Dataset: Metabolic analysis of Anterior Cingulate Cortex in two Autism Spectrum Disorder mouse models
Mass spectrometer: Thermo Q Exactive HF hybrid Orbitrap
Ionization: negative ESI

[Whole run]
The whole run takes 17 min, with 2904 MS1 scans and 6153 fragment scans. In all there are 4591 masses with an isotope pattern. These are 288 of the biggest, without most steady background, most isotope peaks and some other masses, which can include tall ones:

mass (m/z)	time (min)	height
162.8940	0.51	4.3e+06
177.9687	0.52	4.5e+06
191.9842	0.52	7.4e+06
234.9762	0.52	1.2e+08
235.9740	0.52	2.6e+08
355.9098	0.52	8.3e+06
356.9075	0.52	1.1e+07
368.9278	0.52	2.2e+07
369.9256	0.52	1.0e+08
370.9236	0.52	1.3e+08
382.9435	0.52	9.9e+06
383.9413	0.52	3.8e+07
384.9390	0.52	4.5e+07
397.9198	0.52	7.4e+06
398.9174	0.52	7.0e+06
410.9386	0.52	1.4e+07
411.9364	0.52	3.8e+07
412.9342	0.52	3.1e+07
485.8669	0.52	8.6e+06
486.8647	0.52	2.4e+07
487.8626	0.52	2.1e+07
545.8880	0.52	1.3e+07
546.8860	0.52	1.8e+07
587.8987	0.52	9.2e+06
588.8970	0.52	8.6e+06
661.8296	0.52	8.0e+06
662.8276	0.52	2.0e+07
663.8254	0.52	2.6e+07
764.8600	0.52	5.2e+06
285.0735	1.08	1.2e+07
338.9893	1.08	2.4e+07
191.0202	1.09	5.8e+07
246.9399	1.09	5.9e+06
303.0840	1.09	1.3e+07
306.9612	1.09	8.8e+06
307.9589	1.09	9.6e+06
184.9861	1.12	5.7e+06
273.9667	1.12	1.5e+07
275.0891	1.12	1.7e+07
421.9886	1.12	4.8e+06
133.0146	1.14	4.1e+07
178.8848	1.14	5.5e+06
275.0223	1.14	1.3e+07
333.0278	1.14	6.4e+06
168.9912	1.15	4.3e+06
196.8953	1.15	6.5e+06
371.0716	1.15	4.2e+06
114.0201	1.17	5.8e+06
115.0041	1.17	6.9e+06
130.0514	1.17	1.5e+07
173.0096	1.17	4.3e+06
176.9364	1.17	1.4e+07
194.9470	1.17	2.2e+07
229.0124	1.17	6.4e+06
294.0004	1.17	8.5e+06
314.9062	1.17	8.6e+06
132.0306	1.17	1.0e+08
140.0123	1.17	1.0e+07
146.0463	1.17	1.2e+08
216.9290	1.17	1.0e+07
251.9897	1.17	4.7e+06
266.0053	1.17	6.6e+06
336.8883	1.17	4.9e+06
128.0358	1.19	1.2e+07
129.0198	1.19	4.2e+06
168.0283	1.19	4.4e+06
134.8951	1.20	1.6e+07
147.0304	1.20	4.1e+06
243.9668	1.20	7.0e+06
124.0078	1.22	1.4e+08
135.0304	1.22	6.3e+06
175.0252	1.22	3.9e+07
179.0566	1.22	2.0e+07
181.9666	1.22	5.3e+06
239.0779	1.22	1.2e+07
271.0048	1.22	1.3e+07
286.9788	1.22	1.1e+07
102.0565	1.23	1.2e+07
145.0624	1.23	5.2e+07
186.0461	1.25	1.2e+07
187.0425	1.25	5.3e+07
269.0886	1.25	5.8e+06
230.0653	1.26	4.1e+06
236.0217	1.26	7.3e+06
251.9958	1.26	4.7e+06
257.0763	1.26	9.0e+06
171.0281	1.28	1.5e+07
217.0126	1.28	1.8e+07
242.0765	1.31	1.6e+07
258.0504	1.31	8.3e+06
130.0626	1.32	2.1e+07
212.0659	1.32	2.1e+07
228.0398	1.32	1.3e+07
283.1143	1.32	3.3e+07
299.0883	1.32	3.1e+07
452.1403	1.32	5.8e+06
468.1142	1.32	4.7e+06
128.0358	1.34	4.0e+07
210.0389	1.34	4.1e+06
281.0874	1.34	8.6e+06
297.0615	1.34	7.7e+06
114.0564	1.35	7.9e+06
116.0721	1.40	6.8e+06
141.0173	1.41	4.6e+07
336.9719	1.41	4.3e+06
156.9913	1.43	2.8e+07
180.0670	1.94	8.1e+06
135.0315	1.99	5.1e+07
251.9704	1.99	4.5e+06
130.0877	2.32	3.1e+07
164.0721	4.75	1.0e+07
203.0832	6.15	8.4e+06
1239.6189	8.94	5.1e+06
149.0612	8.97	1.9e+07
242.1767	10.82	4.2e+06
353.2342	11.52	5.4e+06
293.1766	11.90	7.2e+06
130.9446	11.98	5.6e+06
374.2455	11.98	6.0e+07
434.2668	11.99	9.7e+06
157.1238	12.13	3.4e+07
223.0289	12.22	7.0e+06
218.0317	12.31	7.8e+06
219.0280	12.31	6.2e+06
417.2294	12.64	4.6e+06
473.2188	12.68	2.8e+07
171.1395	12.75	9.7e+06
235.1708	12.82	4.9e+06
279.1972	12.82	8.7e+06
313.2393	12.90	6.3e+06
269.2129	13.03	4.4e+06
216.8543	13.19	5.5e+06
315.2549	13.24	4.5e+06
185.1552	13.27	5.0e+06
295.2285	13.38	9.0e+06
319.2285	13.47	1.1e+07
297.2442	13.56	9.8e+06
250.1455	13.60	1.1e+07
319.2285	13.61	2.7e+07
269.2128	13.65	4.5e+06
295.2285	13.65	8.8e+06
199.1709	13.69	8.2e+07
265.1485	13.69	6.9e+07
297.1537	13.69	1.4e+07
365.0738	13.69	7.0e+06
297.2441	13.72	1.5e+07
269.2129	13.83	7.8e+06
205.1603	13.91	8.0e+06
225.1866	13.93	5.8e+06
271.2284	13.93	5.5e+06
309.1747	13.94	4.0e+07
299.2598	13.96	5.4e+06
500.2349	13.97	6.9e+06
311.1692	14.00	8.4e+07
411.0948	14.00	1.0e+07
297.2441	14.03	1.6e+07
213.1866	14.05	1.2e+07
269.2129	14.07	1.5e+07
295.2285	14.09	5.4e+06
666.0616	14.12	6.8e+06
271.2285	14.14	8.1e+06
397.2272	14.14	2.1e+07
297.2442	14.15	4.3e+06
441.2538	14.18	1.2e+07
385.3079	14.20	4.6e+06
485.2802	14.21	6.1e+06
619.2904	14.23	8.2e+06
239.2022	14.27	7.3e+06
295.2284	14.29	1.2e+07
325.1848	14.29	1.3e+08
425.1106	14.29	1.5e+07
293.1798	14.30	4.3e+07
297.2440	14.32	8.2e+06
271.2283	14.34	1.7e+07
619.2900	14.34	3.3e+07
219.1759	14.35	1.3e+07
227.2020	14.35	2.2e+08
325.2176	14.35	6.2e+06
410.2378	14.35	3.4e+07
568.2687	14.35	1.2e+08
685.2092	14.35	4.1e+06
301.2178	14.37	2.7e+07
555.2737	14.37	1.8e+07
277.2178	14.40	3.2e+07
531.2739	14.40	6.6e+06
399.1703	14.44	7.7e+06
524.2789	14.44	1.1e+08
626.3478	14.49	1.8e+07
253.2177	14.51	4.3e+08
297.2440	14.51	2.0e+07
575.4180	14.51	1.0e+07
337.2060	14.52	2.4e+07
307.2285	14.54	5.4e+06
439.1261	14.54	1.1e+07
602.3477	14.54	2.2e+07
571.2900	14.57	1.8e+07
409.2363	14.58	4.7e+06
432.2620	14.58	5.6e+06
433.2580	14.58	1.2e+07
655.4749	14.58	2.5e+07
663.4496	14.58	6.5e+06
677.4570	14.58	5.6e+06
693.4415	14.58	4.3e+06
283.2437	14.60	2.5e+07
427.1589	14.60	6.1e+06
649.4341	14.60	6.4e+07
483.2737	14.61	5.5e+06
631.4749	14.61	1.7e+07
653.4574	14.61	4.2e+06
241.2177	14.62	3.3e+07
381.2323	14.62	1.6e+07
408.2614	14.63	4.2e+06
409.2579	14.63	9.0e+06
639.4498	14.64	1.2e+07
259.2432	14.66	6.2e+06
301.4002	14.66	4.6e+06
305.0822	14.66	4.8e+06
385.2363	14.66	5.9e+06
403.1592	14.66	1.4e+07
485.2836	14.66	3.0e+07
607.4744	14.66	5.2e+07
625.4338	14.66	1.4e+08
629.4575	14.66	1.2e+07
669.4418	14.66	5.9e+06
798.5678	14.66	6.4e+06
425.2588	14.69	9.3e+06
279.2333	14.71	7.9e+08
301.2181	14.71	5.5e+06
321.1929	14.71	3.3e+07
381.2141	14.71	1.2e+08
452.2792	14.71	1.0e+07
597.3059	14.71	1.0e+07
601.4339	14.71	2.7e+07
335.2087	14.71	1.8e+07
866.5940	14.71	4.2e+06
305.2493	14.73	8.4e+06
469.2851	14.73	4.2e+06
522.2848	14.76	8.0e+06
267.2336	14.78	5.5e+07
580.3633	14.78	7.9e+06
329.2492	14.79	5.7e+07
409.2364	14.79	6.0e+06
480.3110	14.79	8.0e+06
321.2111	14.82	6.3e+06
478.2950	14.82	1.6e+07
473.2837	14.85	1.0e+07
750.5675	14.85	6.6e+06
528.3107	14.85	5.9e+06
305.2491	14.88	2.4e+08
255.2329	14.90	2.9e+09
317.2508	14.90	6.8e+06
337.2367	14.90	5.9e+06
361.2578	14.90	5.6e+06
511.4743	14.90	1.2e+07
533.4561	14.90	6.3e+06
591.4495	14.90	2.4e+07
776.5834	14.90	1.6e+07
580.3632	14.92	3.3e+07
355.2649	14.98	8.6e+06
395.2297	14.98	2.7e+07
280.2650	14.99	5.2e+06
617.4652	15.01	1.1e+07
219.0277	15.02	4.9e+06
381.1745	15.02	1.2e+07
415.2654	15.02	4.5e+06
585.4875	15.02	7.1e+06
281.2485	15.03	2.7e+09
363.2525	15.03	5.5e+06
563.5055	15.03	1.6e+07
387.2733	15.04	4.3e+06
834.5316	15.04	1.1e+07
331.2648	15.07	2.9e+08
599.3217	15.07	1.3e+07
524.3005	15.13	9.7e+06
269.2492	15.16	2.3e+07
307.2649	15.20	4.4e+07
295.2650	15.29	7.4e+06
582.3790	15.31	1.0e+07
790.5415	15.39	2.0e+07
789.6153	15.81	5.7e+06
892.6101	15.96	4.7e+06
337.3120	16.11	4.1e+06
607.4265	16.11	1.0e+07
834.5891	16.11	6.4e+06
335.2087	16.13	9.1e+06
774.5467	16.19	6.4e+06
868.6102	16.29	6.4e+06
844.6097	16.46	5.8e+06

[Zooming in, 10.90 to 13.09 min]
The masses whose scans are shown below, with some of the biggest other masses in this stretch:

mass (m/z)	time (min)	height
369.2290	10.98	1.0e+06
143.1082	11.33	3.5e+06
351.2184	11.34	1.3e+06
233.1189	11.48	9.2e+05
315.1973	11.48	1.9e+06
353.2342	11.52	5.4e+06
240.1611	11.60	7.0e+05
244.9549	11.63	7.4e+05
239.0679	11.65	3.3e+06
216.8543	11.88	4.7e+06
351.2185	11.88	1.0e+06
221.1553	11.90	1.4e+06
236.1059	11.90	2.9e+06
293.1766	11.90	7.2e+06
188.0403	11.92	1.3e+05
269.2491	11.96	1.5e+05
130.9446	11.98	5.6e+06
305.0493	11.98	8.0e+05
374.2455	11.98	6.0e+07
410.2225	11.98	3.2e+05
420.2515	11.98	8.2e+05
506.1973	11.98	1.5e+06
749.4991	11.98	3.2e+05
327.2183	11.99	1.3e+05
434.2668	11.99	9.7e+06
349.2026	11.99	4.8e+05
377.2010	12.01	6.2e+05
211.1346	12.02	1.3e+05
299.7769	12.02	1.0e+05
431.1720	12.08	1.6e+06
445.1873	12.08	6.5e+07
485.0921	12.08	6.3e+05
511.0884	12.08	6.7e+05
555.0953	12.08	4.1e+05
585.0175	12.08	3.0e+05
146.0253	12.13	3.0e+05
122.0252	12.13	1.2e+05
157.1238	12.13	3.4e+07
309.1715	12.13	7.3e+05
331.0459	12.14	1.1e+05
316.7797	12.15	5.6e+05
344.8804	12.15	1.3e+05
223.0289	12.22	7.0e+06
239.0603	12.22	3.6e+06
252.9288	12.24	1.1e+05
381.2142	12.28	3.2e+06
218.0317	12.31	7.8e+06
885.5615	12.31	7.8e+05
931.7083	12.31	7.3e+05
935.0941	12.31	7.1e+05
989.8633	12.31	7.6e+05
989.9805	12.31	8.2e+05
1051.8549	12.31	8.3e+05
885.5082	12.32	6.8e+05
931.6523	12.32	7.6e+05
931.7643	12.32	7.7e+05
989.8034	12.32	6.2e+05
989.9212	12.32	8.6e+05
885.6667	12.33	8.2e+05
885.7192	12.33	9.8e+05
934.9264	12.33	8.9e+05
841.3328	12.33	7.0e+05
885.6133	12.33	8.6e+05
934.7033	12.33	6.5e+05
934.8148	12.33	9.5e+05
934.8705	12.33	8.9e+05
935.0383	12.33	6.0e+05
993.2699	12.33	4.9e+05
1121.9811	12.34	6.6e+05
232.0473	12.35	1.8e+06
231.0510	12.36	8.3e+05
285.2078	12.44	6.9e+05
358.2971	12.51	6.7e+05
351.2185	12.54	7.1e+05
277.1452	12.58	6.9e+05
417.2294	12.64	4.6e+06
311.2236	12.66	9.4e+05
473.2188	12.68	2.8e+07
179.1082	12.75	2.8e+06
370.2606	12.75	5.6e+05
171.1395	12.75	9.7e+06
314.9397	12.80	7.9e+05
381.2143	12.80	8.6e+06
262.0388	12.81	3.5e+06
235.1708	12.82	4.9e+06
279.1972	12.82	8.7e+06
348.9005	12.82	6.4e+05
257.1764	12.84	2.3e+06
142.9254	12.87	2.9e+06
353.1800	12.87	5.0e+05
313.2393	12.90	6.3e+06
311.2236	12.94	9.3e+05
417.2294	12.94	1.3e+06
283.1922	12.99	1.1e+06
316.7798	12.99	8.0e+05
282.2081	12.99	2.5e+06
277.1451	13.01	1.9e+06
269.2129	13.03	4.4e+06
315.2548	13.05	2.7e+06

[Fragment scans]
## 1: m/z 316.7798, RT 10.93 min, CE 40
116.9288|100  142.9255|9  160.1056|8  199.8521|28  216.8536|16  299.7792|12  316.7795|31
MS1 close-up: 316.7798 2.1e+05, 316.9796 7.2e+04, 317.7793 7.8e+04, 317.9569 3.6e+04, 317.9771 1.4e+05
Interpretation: Reads as inorganic or metal-containing ion. Confidence 0.80.

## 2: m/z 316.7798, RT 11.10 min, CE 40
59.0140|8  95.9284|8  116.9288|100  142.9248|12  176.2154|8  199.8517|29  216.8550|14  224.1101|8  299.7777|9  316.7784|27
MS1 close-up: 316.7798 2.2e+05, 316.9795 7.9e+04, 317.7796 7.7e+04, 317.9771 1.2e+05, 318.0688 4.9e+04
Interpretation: Reads as inorganic or metal-containing ion. Confidence 0.80.

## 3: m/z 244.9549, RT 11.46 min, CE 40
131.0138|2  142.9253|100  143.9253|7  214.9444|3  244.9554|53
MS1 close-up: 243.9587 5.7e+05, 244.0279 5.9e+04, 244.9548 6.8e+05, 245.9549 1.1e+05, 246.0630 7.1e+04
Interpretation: Formula C5H6BrF3N2O ([M-H]-), rings plus double bonds: 2. No structure assigned.
Peak formulas, by exact mass: 142.9253 = C3BrN2-; 244.9554 = C5H5BrF3N2O- precursor

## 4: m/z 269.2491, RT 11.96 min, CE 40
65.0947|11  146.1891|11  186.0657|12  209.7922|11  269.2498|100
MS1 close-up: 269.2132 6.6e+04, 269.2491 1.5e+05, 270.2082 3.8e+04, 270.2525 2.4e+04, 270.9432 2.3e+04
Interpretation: Ion formula probably C17H33O2-.

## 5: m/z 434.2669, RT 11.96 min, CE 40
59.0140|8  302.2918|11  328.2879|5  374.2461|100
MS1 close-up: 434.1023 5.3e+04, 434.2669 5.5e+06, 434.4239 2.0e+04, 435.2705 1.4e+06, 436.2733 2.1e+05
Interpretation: Ion formula probably C23H36N3O5-. This scan alone may not settle the call. Confidence 0.79.
Peak formulas, by exact mass: 59.0140 = C2H3O2-; 374.2461 = C21H32N3O3- loss of C2H4O2

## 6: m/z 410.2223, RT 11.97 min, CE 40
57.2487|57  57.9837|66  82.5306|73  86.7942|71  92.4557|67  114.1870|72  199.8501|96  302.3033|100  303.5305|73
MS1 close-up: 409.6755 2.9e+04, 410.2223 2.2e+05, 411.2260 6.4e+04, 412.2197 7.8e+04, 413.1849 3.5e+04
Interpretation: Elutes with scan 5, and the two masses fit one molecule, C21H33N3O3, as [M+CH3COO]- there and [M+Cl]- here. So this ion is probably C21H33ClN3O3-.

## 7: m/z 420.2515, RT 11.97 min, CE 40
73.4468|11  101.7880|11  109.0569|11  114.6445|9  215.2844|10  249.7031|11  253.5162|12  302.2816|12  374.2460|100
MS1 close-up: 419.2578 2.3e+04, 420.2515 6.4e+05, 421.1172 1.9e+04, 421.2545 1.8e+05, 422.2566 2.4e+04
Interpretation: Comes out with scan 5, and the two masses fit one molecule, C21H33N3O3, as [M+CH3COO]- there and [M+HCOO]- here. The ion is then C22H34N3O5-.
Peak formulas, by exact mass: 374.2460 = C21H32N3O3- loss of CH2O2

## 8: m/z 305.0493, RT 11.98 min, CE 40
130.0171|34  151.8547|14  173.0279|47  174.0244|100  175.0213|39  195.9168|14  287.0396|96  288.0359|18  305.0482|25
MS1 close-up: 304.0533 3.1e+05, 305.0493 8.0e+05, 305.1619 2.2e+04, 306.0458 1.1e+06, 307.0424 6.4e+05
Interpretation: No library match. Formula candidates: C18H10ClN2O-, score 0.67. If right, neutral C18H11ClN2O, [M-H]-. Mass differences fit H2O to 287.0396.

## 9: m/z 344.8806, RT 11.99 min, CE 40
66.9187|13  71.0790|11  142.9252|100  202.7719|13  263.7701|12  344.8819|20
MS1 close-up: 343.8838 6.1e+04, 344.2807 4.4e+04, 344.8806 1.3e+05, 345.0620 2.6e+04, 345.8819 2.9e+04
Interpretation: Reads as inorganic or metal-containing ion. Confidence 0.65.

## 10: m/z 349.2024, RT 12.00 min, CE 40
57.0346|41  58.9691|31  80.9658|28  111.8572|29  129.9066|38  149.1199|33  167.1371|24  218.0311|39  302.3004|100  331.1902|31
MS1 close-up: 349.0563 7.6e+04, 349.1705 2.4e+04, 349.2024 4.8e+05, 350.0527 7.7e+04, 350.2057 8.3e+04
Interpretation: Composition C20H29O5-; not identified further. This scan alone may not settle the call. Some main peaks are unassigned, so the spectrum may be mixed.

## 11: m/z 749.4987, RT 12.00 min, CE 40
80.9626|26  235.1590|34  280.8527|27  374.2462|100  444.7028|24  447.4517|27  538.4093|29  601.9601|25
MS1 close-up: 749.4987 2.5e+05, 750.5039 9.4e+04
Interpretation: Comes out with scan 5, and together they fit one molecule, C21H33N3O3, as [M+CH3COO]- there and [2M-H]- here. The ion is then C42H65N6O6-.

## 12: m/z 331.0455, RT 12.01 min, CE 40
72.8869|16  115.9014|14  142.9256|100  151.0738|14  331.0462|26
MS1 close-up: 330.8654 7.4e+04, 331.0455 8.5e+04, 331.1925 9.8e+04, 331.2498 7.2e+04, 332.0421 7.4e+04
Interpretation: Reads as inorganic or metal-containing ion. Confidence 0.65. The spectrum may be mixed.

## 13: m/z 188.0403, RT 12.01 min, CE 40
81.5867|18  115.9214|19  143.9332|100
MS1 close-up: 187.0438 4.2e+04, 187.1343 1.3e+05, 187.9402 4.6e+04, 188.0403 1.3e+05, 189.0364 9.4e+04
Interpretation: Reads as inorganic or metal-containing ion. This scan alone may not settle the call. Confidence 0.78.

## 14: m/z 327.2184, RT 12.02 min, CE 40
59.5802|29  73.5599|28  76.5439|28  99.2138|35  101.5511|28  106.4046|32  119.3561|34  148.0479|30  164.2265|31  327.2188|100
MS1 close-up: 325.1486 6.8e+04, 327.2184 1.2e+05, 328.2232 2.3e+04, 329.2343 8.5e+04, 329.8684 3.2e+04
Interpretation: Ion formula probably C18H31O5-. Another ion of the same compound would help confirm this. Some main peaks are unassigned, so the spectrum may be mixed.

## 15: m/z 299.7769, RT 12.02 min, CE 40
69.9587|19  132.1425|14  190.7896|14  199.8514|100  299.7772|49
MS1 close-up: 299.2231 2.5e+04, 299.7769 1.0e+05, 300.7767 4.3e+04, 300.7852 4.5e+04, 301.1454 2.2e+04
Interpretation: Reads as inorganic or metal-containing ion. Confidence 0.65.

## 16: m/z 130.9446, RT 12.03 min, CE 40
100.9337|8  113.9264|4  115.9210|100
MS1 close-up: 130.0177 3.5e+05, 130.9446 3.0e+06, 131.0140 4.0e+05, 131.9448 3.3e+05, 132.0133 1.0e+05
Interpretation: Reads as inorganic or metal-containing ion. Confidence 0.80.

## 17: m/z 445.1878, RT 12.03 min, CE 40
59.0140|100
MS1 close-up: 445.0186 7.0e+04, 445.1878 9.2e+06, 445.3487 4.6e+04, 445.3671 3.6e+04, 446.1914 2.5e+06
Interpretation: Ion formula probably C24H29O8-. Confidence 0.88.
Peak formulas, by exact mass: 59.0140 = C2H3O2-

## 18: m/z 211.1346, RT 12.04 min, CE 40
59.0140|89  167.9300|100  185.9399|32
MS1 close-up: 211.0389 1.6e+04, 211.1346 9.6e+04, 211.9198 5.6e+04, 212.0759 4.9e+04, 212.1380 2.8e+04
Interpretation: Likely formula C12H20O3 ([M-H]-, ion C12H19O3-). Some main peaks are unassigned, so the spectrum may be mixed.

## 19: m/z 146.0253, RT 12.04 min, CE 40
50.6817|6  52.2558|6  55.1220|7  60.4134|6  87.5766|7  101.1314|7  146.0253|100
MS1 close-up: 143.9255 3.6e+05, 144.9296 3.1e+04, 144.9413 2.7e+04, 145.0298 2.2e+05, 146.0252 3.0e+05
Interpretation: Composition C8H4NO2-; not identified further. This scan alone may not settle the call.

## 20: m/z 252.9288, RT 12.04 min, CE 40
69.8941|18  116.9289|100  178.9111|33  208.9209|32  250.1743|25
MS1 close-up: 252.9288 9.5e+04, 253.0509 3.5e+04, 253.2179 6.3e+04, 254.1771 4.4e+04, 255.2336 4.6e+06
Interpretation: Reads as inorganic or metal-containing ion. Confidence 0.80. The spectrum may be mixed.

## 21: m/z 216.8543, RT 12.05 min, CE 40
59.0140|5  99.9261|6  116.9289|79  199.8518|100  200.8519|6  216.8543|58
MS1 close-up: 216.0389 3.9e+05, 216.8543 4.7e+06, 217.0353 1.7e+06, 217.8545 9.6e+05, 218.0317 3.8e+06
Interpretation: Reads as inorganic or metal-containing ion. Confidence 0.80.

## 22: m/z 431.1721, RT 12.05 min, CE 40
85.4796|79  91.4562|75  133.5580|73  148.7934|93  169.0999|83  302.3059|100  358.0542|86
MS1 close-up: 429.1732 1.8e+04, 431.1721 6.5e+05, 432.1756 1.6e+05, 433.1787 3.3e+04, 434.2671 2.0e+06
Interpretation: Ion formula probably C23H27O8-. Another ion of the same compound would help confirm this. Some main peaks are unassigned, so the spectrum may be mixed.

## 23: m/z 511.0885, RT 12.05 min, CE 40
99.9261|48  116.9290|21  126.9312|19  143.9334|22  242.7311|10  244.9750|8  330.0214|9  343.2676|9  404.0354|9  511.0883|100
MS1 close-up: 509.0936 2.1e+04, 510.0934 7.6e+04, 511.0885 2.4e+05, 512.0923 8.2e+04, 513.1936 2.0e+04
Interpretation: Reads as inorganic or metal-containing ion. Confidence 0.80.

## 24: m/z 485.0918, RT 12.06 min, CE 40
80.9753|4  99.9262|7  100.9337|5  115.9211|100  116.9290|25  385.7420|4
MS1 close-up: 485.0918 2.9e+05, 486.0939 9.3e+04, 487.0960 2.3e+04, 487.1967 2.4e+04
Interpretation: Reads as inorganic or metal-containing ion. Confidence 0.80.

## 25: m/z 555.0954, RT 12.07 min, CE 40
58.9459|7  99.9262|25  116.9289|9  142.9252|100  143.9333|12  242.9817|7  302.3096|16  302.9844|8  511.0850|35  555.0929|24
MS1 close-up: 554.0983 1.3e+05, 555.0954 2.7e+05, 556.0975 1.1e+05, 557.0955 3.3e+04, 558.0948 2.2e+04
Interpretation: Reads as inorganic or metal-containing ion. Confidence 0.80.

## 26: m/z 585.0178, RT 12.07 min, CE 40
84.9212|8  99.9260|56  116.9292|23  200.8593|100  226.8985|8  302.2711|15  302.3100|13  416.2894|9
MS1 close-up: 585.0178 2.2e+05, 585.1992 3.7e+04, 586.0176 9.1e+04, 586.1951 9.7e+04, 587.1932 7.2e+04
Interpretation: Reads as inorganic or metal-containing ion. Confidence 0.80.

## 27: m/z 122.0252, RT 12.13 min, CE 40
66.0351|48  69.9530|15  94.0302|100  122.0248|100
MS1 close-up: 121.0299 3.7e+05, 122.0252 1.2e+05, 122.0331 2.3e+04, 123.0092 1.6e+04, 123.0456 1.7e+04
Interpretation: Likely formula C6H5NO2 ([M-H]-, ion C6H4NO2-). Confidence 0.90.
Peak formulas, by exact mass: 66.0351 = C4H4N- loss of C2O2; 94.0302 = C5H4NO- loss of CO; 122.0248 = C6H4NO2- precursor

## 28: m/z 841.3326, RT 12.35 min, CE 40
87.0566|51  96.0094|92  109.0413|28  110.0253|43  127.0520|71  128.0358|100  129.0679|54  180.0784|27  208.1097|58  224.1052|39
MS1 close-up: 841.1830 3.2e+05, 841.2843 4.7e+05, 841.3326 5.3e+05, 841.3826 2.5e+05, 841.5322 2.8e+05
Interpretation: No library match. No formula scored well. The spectrum may be mixed.

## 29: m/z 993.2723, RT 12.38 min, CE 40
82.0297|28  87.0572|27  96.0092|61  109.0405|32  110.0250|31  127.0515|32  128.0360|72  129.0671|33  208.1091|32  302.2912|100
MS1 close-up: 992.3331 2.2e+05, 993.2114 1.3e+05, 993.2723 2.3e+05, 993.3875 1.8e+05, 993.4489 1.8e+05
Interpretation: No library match. No formula scored well. The spectrum may be mixed.

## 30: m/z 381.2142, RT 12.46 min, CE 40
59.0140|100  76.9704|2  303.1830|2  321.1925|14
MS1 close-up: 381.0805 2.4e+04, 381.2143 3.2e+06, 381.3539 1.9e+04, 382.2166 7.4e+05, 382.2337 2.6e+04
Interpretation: Level 4: C17H33O9-.
Peak formulas, by exact mass: 59.0140 = C2H3O2-; 321.1925 = C15H29O7- loss of C2H4O2

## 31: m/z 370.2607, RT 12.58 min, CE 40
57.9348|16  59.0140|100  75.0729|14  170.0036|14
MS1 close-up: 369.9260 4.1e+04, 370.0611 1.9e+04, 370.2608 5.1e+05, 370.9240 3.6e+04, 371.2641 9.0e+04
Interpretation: Composition C20H36NO5-; not identified further. Confidence 0.90.
Peak formulas, by exact mass: 59.0140 = C2H3O2-

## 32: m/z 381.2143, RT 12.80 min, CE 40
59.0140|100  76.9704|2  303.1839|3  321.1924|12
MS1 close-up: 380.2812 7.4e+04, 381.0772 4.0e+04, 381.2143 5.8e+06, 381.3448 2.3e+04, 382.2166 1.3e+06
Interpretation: Precursor ion composition C17H33O9-; no structure assigned.
Peak formulas, by exact mass: 59.0140 = C2H3O2-; 321.1924 = C15H29O7- loss of C2H4O2

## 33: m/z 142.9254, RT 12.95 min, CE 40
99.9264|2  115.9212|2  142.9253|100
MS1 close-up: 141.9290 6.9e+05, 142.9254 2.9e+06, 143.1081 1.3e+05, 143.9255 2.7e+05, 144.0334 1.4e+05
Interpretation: Ion formula probably C3BrN2-.

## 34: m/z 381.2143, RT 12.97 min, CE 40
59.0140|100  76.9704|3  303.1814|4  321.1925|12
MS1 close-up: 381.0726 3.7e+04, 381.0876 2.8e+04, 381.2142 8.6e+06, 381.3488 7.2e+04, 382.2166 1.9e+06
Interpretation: Formula only (level 4): ion C17H33O9-; adduct uncertain.
Peak formulas, by exact mass: 59.0140 = C2H3O2-; 321.1925 = C15H29O7- loss of C2H4O2

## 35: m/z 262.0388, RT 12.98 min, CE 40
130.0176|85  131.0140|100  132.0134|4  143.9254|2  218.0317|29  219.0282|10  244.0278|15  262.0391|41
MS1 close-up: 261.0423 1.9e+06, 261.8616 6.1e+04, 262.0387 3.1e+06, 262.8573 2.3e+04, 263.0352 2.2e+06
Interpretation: Reads as metal adduct ion. Confidence 0.60.

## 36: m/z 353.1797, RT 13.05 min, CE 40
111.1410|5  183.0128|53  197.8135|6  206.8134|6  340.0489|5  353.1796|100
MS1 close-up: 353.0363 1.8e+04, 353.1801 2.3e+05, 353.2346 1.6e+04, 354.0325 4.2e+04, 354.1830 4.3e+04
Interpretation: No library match. Formula candidates: C19H29O4S-, score 0.11.

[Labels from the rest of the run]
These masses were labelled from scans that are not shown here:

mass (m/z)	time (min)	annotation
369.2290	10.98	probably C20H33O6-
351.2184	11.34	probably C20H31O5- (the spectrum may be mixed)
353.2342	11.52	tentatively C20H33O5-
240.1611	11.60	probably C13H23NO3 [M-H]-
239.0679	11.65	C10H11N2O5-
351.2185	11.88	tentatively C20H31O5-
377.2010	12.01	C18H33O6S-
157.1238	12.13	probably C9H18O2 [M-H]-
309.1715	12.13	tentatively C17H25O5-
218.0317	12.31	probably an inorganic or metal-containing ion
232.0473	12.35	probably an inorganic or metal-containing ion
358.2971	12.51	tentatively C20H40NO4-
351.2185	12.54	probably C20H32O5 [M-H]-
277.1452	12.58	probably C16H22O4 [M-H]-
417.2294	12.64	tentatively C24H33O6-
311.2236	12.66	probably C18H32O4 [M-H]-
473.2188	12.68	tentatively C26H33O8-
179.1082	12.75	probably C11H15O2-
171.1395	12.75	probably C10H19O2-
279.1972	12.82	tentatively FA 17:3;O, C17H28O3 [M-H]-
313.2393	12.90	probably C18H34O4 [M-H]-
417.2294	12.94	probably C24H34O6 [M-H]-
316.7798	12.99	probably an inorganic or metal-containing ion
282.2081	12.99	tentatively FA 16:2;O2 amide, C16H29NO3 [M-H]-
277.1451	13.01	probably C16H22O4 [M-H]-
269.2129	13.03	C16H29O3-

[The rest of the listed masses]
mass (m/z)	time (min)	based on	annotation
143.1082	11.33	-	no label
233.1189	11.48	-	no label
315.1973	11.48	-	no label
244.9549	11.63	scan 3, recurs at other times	probably C5H6BrF3N2O [M-H]- (perhaps background, or a peak's tail)
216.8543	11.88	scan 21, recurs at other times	probably an inorganic or metal-containing ion (perhaps background, or a peak's tail)
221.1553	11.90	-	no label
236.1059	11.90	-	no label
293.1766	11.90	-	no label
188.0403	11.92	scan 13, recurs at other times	probably an inorganic or metal-containing ion (perhaps background, or a peak's tail)
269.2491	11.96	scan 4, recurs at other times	tentatively C17H33O2- (perhaps background, or a peak's tail)
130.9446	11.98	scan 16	probably an inorganic or metal-containing ion
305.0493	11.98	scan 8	no label
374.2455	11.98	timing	probably [M-H]- of the molecule that gives 434.2668 (tentatively C21H33N3O3)
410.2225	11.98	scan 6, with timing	probably [M+Cl]- of the molecule that gives 434.2668 (tentatively C21H33N3O3)
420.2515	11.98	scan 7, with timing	probably [M+HCOO]- of the molecule that gives 434.2668 (tentatively C21H33N3O3)
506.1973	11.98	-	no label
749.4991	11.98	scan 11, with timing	probably [2M-H]- of the molecule that gives 434.2668 (tentatively C21H33N3O3)
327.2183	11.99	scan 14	tentatively C18H31O5- (the spectrum may be mixed)
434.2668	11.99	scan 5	tentatively C23H36N3O5-, which with 374.2455, 420.2515, 410.2225 and 749.4991 fits [M+CH3COO]- of C21H33N3O3
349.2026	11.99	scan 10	probably C20H29O5- (the spectrum may be mixed)
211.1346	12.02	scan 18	probably C12H20O3 [M-H]- (the spectrum may be mixed)
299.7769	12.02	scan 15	probably an inorganic or metal-containing ion
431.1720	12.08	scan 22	tentatively C23H27O8- (the spectrum may be mixed)
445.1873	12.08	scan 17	tentatively C24H29O8-
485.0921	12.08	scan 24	probably an inorganic or metal-containing ion
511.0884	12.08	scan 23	probably an inorganic or metal-containing ion
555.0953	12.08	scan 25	probably an inorganic or metal-containing ion
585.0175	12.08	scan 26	probably an inorganic or metal-containing ion
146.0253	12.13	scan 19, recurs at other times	probably C8H4NO2- (perhaps background, or a peak's tail)
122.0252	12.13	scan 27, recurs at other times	probably C6H5NO2 [M-H]- (perhaps background, or a peak's tail)
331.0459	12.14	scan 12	probably an inorganic or metal-containing ion
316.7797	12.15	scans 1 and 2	probably an inorganic or metal-containing ion
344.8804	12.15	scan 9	probably an inorganic or metal-containing ion
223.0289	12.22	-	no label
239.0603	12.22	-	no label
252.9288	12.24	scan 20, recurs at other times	probably an inorganic or metal-containing ion (perhaps background, or a peak's tail)
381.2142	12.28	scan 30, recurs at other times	C17H33O9- (perhaps background, or a peak's tail)
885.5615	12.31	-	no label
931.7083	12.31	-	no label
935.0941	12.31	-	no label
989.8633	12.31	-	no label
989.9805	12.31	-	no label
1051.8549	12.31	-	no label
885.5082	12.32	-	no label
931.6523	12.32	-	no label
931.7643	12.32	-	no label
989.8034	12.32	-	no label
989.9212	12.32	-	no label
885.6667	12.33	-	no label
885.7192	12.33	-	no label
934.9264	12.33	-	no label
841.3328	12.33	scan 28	no label
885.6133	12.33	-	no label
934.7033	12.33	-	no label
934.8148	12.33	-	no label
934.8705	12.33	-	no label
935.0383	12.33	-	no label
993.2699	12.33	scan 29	no label
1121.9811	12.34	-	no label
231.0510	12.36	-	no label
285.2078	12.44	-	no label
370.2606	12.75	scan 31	C20H36NO5-
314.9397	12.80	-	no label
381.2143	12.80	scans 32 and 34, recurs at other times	C17H33O9- (perhaps background, or a peak's tail)
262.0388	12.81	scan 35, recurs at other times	probably a metal adduct ion (perhaps background, or a peak's tail)
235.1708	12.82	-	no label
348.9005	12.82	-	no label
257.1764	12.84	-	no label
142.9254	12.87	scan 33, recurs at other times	tentatively C3BrN2- (perhaps background, or a peak's tail)
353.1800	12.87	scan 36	no label
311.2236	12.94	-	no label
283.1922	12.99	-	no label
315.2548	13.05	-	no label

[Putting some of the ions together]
- At 11.99 min, 5 masses probably come from one molecule, C21H33N3O3: 434.2668 [M+CH3COO]-, 374.2455 [M-H]-, 420.2515 [M+HCOO]-, 410.2225 [M+Cl]- and 749.4991 [2M-H]-.